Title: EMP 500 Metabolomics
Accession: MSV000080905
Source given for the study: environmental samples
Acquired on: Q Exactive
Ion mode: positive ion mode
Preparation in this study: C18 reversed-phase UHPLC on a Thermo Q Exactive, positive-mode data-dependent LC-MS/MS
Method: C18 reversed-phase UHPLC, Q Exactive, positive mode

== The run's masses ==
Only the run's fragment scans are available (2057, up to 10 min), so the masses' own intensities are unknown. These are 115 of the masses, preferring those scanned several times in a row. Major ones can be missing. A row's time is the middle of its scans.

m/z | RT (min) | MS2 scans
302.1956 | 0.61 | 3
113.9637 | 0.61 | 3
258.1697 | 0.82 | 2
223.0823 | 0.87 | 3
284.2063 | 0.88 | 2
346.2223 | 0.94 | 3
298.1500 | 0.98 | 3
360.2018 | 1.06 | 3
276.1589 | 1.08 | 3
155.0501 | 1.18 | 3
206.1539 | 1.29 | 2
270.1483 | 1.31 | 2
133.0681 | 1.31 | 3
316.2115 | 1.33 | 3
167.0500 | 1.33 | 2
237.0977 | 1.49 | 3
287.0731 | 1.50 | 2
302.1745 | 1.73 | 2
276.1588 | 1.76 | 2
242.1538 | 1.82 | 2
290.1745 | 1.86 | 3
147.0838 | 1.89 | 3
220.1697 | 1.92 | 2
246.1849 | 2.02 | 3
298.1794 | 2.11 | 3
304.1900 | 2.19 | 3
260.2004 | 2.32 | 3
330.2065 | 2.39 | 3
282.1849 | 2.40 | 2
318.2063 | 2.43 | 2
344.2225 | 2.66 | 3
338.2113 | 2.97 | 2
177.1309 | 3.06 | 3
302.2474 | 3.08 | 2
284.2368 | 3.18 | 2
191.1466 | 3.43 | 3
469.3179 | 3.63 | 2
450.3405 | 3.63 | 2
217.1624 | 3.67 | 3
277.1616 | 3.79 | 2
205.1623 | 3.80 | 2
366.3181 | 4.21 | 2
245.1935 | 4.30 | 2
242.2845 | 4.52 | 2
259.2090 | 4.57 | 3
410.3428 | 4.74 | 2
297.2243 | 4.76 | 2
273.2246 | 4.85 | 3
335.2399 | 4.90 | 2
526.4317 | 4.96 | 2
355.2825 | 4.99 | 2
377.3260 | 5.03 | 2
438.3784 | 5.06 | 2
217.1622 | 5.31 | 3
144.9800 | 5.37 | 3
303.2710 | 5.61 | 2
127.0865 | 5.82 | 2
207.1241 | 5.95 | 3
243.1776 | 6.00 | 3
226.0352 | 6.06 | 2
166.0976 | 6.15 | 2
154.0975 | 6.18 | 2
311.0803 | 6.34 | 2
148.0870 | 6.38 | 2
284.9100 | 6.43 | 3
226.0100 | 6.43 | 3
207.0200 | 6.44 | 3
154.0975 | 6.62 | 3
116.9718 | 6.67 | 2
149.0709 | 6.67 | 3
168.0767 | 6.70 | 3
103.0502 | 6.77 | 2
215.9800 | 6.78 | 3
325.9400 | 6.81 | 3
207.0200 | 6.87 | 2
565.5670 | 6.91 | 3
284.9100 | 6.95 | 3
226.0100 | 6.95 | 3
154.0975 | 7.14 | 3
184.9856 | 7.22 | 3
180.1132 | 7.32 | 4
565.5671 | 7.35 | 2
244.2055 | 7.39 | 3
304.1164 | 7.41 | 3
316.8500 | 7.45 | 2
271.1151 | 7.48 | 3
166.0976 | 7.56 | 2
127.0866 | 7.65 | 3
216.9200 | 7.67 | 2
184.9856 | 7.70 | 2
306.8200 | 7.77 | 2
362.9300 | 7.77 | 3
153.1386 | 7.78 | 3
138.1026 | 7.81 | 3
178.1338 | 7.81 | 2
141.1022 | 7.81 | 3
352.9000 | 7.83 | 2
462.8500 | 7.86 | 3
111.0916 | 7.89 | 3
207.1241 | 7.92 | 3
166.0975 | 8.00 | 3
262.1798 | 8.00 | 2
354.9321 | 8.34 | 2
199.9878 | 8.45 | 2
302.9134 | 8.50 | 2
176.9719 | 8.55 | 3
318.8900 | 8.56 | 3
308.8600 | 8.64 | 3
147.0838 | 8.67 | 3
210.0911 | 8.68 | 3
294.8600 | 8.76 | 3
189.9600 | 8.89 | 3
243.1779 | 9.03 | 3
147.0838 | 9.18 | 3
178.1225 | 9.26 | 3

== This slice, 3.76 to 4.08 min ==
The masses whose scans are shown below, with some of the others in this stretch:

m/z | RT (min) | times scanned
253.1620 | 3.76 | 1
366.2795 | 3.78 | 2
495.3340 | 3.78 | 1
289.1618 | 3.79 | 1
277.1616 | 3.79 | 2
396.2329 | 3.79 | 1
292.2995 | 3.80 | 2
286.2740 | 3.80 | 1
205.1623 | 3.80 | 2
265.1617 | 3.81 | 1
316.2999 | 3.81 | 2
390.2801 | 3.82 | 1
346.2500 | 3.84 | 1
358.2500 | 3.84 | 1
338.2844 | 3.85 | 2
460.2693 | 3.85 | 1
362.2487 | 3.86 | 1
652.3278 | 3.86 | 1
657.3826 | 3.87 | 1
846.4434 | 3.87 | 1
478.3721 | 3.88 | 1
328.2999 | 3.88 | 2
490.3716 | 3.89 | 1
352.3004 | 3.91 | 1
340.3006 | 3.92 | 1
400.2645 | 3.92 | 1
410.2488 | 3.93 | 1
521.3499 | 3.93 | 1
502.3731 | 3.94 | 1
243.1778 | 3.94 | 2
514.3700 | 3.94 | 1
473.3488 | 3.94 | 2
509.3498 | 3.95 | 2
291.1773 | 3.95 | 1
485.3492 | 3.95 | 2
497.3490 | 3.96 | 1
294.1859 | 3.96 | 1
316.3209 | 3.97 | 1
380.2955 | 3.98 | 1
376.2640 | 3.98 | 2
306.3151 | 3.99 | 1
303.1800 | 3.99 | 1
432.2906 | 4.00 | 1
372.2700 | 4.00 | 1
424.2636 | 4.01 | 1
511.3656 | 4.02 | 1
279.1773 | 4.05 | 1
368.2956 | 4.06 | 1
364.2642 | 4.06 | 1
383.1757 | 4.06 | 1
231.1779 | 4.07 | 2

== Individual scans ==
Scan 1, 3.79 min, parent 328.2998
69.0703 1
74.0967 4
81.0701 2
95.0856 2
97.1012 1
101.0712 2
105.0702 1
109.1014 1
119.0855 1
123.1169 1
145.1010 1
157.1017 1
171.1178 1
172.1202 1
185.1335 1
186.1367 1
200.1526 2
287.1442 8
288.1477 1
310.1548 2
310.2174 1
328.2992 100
Tentative composition C23H38N+. This scan alone may not settle the call. (p = 0.74).
Peak assignments:
m/z 328.2992 C23H38N+ (precursor)
m/z 185.1335 C14H17+
m/z 171.1178 C13H15+
m/z 157.1017 C12H13+
m/z 145.1010 C11H13+
m/z 123.1169 C9H15+
m/z 119.0855 C9H11+
m/z 109.1014 C8H13+
m/z 105.0702 C8H9+
m/z 97.1012 C7H13+
m/z 95.0856 C7H11+
m/z 81.0701 C6H9+
m/z 74.0967 C4H12N+
m/z 69.0703 C5H9+
Structure candidates, most likely first:
CC(C)NCC1(C)CCCC2(C)c3ccc(C(C)C)cc3CCC12 as [M+H]+ 9%
CC(C)c1ccc2c(c1)CCC1C(C)(C[N+](C)(C)C)CCCC21C as [M]+ 8%
none of these 83%

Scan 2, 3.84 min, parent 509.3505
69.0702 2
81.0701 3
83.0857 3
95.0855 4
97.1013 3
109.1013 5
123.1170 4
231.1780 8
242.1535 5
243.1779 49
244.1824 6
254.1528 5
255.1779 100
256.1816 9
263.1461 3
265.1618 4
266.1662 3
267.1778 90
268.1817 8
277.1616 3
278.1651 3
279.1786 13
Possibly a dimer of the ion at 255.1779. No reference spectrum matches. Formula candidates: C26H53O7S+, score 0.10.

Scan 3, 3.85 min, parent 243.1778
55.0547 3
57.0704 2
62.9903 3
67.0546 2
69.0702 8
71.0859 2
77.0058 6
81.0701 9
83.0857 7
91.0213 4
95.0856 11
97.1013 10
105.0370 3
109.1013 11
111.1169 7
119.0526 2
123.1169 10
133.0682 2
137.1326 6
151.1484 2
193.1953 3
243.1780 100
Likely formula C14H26OS ([M+H]+, ion C14H27OS+). This scan alone may not settle the call. (p = 0.73).
Peak assignments:
m/z 243.1780 C14H27OS+ (precursor)
m/z 193.1953 C14H25+ (H2OS lost)
m/z 151.1484 C11H19+ (C3H8OS lost)
m/z 137.1326 C10H17+
m/z 133.0682 C6H13OS+
m/z 123.1169 C9H15+
m/z 119.0526 C5H11OS+
m/z 111.1169 C8H15+
m/z 109.1013 C8H13+
m/z 105.0370 C4H9OS+
m/z 97.1013 C7H13+
m/z 95.0856 C7H11+
m/z 91.0213 C3H7OS+
m/z 83.0857 C6H11+
m/z 81.0701 C6H9+
m/z 77.0058 C2H5OS+
m/z 71.0859 C5H11+
m/z 69.0702 C5H9+
m/z 67.0546 C5H7+
m/z 62.9903 CH3OS+
m/z 57.0704 C4H9+
m/z 55.0547 C4H7+

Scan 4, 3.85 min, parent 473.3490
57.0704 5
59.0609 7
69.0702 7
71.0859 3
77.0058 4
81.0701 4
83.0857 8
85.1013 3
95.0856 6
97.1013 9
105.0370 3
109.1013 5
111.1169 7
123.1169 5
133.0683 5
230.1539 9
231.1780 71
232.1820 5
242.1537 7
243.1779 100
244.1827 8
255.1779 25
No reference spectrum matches. No confident formula. By mass alone: 111.1169 C8H15+, 109.1013 C8H13+, 97.1013 C7H13+, 95.0856 C7H11+, 83.0857 C6H11+, 69.0702 C5H9+, 59.0609 C2H7N2+, 57.0704 C4H9+.

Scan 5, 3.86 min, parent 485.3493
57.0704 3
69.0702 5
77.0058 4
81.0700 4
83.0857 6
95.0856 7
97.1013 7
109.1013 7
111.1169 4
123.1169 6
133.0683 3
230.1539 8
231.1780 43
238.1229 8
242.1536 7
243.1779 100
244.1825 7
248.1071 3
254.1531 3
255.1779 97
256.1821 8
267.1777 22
Appears at about the same time as scan 3, and together they fit one molecule, C14H26OS, as [M+H]+ there and [2M+H]+ here. Without that clue: Possibly a dimer of the ion at 243.1779. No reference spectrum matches. No confident formula. By mass alone: 123.1169 C9H15+, 109.1013 C8H13+, 97.1013 C7H13+, 95.0856 C7H11+, 83.0857 C6H11+.

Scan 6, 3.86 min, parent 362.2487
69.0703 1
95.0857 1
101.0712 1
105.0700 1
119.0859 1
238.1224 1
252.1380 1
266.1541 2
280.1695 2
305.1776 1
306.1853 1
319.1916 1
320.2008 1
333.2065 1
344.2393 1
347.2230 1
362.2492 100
Composition C25H32NO+; not identified further. (p = 0.95).
Peak assignments:
m/z 362.2492 C25H32NO+ (precursor)
m/z 347.2230 C24H29NO+•
m/z 344.2393 C25H30N+ (H2O lost)
m/z 320.2008 C22H26NO+ (C3H6 lost)
m/z 319.1916 C22H25NO+•
m/z 306.1853 C21H24NO+ (C4H8 lost)
m/z 305.1776 C21H23NO+•
m/z 280.1695 C19H22NO+ (C6H10 lost)
m/z 266.1541 C18H20NO+ (C7H12 lost)
m/z 252.1380 C17H18NO+
m/z 238.1224 C16H16NO+
m/z 119.0859 C9H11+
m/z 105.0700 C8H9+
m/z 95.0857 C7H11+
m/z 69.0703 C5H9+

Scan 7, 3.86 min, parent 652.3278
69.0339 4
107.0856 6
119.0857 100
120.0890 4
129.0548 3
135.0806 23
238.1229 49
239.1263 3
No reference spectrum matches. No confident formula. By mass alone: 119.0857 C9H11+, 107.0856 C8H11+.

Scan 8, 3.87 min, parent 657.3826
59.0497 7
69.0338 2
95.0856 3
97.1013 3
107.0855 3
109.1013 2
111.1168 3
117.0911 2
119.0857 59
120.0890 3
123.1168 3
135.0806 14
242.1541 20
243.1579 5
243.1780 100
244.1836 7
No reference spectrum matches. No confident formula. By mass alone: 119.0857 C9H11+, 59.0497 C3H7O+.

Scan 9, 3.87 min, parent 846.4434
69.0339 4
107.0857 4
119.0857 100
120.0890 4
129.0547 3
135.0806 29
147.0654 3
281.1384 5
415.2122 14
Tentative composition C48H64NO12+. This ion alone may not settle the call. (p = 0.68).
Peak assignments:
m/z 415.2122 C24H31O6+
m/z 281.1384 C15H21O5+
m/z 135.0806 C9H11O+
m/z 119.0857 C9H11+
m/z 107.0857 C8H11+

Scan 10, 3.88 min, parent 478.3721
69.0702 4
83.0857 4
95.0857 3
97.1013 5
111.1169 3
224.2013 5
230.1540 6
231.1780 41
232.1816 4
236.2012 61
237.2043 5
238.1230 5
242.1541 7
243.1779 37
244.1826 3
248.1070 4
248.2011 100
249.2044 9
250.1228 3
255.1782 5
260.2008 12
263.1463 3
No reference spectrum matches. Formula candidates: C29H52NO2S+, score 0.23.

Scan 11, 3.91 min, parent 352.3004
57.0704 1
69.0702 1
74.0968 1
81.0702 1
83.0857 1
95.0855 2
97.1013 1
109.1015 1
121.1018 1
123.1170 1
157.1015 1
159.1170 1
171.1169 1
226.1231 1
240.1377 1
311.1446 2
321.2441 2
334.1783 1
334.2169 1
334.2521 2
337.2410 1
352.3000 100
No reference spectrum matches. No confident formula. By mass alone: 171.1169 C13H15+, 159.1170 C12H15+, 157.1015 C12H13+, 123.1170 C9H15+, 121.1018 C9H13+, 109.1015 C8H13+, 97.1013 C7H13+, 95.0855 C7H11+, 83.0857 C6H11+, 81.0702 C6H9+, 74.0968 C4H12N+, 69.0702 C5H9+, 57.0704 C4H9+.

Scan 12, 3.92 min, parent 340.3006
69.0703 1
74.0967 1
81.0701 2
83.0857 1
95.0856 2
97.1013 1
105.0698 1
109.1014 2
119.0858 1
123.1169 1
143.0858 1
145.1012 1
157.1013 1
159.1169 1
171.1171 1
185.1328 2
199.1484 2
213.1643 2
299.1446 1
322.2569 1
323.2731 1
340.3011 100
Tentative composition C24H38N+. (p = 0.82).
Peak assignments:
m/z 340.3011 C24H38N+ (precursor)
m/z 323.2731 C24H35+ (NH3 lost)
m/z 213.1643 C16H21+
m/z 199.1484 C15H19+
m/z 185.1328 C14H17+
m/z 171.1171 C13H15+
m/z 159.1169 C12H15+
m/z 157.1013 C12H13+
m/z 145.1012 C11H13+
m/z 143.0858 C11H11+
m/z 123.1169 C9H15+
m/z 119.0858 C9H11+
m/z 109.1014 C8H13+
m/z 105.0698 C8H9+
m/z 97.1013 C7H13+
m/z 95.0856 C7H11+
m/z 83.0857 C6H11+
m/z 81.0701 C6H9+
m/z 74.0967 C4H12N+
m/z 69.0703 C5H9+

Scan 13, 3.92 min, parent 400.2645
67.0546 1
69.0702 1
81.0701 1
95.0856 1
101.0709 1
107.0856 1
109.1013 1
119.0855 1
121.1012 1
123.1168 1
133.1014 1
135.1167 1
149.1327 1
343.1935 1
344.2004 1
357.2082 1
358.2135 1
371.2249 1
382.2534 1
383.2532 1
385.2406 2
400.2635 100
Formula only (level 4): C28H33NO, [M+H]+.
Peak assignments:
m/z 400.2635 C28H34NO+ (precursor)
m/z 385.2406 C27H31NO+•
m/z 382.2534 C28H32N+ (H2O lost)
m/z 371.2249 C26H29NO+•
m/z 357.2082 C25H27NO+•
m/z 344.2004 C24H26NO+ (C4H8 lost)
m/z 343.1935 C24H25NO+•
m/z 149.1327 C11H17+
m/z 135.1167 C10H15+
m/z 133.1014 C10H13+
m/z 123.1168 C9H15+
m/z 121.1012 C9H13+
m/z 119.0855 C9H11+
m/z 109.1013 C8H13+
m/z 107.0856 C8H11+
m/z 95.0856 C7H11+
m/z 81.0701 C6H9+
m/z 69.0702 C5H9+
m/z 67.0546 C5H7+

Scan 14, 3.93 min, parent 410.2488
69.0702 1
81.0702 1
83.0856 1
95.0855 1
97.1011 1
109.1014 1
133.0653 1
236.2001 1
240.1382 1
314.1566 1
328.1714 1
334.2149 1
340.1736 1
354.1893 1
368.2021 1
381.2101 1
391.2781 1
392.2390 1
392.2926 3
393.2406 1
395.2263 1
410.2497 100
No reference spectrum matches. No confident formula. Precursor loses H2O to 392.2390, C3H6 to 368.2021. By mass alone: 109.1014 C8H13+, 97.1011 C7H13+, 95.0855 C7H11+, 83.0856 C6H11+, 81.0702 C6H9+, 69.0702 C5H9+.

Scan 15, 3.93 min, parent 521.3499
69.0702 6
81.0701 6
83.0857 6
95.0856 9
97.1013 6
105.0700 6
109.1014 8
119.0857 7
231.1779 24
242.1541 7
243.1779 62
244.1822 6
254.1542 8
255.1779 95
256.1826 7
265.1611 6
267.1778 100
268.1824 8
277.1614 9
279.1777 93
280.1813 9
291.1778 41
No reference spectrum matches. No confident formula. By mass alone: 119.0857 C9H11+, 109.1014 C8H13+, 105.0700 C8H9+, 97.1013 C7H13+, 95.0856 C7H11+, 83.0857 C6H11+, 81.0701 C6H9+, 69.0702 C5H9+.

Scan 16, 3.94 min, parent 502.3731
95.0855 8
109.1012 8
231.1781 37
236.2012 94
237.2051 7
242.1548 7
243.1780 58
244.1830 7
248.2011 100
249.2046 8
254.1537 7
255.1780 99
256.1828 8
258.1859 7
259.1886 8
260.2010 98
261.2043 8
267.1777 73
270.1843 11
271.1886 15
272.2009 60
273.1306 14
Comes out with scan 3, and the two masses fit one molecule, C14H26OS, as [M+H]+ there and [2M+NH4]+ here. From this scan alone: Tentative composition C27H52NO7+. (p = 0.81).
Peak assignments:
m/z 272.2009 C18H26NO+
m/z 270.1843 C18H24NO+
m/z 260.2010 C17H26NO+
m/z 258.1859 C17H24NO+
m/z 254.1537 C17H20NO+
m/z 248.2011 C16H26NO+
m/z 242.1548 C16H20NO+
m/z 236.2012 C15H26NO+
m/z 109.1012 C8H13+
m/z 95.0855 C7H11+

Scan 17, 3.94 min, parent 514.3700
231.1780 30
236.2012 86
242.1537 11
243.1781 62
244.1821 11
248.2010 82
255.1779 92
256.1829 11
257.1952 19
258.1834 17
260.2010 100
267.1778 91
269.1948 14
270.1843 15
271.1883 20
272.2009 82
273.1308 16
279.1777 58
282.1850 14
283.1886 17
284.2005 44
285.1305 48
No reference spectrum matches. No confident formula.

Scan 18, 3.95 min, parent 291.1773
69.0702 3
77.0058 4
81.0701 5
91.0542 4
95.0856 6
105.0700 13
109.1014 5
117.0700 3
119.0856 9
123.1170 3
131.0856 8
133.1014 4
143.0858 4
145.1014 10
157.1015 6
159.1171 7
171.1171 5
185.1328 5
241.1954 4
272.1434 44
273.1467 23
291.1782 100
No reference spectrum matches. No confident formula. By mass alone: 171.1171 C13H15+, 159.1171 C12H15+, 157.1015 C12H13+, 145.1014 C11H13+, 143.0858 C11H11+, 133.1014 C10H13+, 131.0856 C10H11+, 123.1170 C9H15+, 119.0856 C9H11+, 117.0700 C9H9+, 109.1014 C8H13+, 105.0700 C8H9+, 95.0856 C7H11+, 91.0542 C7H7+, 81.0701 C6H9+, 69.0702 C5H9+.

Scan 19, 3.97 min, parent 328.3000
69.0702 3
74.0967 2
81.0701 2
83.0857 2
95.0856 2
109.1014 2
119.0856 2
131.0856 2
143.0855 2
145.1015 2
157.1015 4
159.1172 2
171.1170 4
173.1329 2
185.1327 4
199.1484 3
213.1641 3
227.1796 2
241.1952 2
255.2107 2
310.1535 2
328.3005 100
Tentative composition C23H38N+. (p = 0.79).
Peak assignments:
m/z 328.3005 C23H38N+ (precursor)
m/z 255.2107 C19H27+ (C4H11N lost)
m/z 241.1952 C18H25+ (C5H13N lost)
m/z 227.1796 C17H23+
m/z 213.1641 C16H21+
m/z 199.1484 C15H19+
m/z 185.1327 C14H17+
m/z 173.1329 C13H17+
m/z 171.1170 C13H15+
m/z 159.1172 C12H15+
m/z 157.1015 C12H13+
m/z 145.1015 C11H13+
m/z 143.0855 C11H11+
m/z 131.0856 C10H11+
m/z 119.0856 C9H11+
m/z 109.1014 C8H13+
m/z 95.0856 C7H11+
m/z 83.0857 C6H11+
m/z 81.0701 C6H9+
m/z 74.0967 C4H12N+
m/z 69.0702 C5H9+
Structure candidates, most likely first:
CC(C)NCC1(C)CCCC2(C)c3ccc(C(C)C)cc3CCC12 as [M+H]+ 15%
CC(C)c1ccc2c(c1)CCC1C(C)(C[N+](C)(C)C)CCCC21C as [M]+ 12%
none of these 73%

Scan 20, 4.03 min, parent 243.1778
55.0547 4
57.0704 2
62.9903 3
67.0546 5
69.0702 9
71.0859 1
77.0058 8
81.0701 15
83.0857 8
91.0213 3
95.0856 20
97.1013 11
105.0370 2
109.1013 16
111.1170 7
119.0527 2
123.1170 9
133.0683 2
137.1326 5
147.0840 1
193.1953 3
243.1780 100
Tentative composition C14H27OS+. This scan alone may not settle the call. (p = 0.88).
Peak assignments:
m/z 243.1780 C14H27OS+ (precursor)
m/z 193.1953 C14H25+ (H2OS lost)
m/z 147.0840 C7H15OS+ (C7H12 lost)
m/z 137.1326 C10H17+
m/z 133.0683 C6H13OS+
m/z 123.1170 C9H15+
m/z 119.0527 C5H11OS+
m/z 111.1170 C8H15+
m/z 109.1013 C8H13+
m/z 105.0370 C4H9OS+
m/z 97.1013 C7H13+
m/z 95.0856 C7H11+
m/z 91.0213 C3H7OS+
m/z 83.0857 C6H11+
m/z 81.0701 C6H9+
m/z 77.0058 C2H5OS+
m/z 71.0859 C5H11+
m/z 69.0702 C5H9+
m/z 67.0546 C5H7+
m/z 62.9903 CH3OS+
m/z 57.0704 C4H9+
m/z 55.0547 C4H7+

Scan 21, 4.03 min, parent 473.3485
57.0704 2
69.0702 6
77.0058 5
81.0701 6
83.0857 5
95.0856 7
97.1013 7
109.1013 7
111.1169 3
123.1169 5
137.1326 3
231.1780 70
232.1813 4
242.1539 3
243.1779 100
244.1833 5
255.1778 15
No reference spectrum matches. No confident formula. By mass alone: 109.1013 C8H13+, 97.1013 C7H13+, 95.0856 C7H11+, 83.0857 C6H11+, 81.0701 C6H9+, 69.0702 C5H9+.

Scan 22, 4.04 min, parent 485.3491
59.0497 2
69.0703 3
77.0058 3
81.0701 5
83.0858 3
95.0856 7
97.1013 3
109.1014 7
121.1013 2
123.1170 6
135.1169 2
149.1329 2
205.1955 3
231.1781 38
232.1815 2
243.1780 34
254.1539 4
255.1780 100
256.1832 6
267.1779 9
Comes out with scan 3, and the two masses fit one molecule, C14H26OS, as [M+H]+ there and [2M+H]+ here. Going by this scan only: Composition C28H45N4O3+; not identified further. This scan alone may not settle the call. Some main peaks are unassigned, so the spectrum may be mixed.

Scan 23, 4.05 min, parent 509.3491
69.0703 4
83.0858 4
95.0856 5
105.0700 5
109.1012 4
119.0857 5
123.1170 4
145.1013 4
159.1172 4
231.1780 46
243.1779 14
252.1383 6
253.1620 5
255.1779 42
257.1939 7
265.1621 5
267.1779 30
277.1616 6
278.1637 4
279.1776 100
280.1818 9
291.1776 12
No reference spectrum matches. No confident formula. By mass alone: 119.0857 C9H11+, 105.0700 C8H9+.

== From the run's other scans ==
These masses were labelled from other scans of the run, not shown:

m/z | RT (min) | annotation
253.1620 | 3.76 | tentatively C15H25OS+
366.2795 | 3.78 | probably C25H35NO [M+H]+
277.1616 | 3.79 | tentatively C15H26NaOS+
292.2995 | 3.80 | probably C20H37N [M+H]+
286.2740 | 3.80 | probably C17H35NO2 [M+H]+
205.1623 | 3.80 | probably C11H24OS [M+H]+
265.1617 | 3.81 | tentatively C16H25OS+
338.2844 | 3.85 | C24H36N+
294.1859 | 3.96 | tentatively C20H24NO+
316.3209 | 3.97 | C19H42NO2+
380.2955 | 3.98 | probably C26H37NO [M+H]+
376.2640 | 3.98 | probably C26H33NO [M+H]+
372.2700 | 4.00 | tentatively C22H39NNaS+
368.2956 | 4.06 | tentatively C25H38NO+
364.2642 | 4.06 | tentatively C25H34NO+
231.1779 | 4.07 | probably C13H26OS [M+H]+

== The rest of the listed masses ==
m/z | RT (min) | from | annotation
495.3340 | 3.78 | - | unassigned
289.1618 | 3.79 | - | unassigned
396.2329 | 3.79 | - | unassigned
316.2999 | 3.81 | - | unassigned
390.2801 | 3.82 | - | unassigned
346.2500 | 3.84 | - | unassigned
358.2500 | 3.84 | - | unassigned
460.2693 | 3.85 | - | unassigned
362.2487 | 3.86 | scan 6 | C25H32NO+
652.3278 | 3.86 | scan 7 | unassigned
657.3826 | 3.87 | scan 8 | unassigned
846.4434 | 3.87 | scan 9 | tentatively C48H64NO12+
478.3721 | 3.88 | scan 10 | unassigned
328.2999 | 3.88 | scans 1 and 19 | tentatively C23H38N+
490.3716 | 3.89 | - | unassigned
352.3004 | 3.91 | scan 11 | unassigned
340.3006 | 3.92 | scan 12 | tentatively C24H38N+
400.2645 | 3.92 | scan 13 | probably C28H33NO [M+H]+
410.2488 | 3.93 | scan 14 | unassigned
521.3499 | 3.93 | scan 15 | unassigned
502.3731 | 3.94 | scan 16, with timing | tentatively C27H52NO7+, though it may just be [2M+NH4]+ of the molecule that gives 243.1778 (C14H26OS)
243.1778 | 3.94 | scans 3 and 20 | probably C14H26OS [M+H]+
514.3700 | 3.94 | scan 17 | unassigned
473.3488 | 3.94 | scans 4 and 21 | unassigned
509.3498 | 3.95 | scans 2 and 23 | unassigned
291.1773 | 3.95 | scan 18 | unassigned
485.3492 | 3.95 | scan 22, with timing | probably C28H45N4O3+ (the spectrum may be mixed), though it may just be [2M+H]+ of the molecule that gives 243.1778 (C14H26OS)
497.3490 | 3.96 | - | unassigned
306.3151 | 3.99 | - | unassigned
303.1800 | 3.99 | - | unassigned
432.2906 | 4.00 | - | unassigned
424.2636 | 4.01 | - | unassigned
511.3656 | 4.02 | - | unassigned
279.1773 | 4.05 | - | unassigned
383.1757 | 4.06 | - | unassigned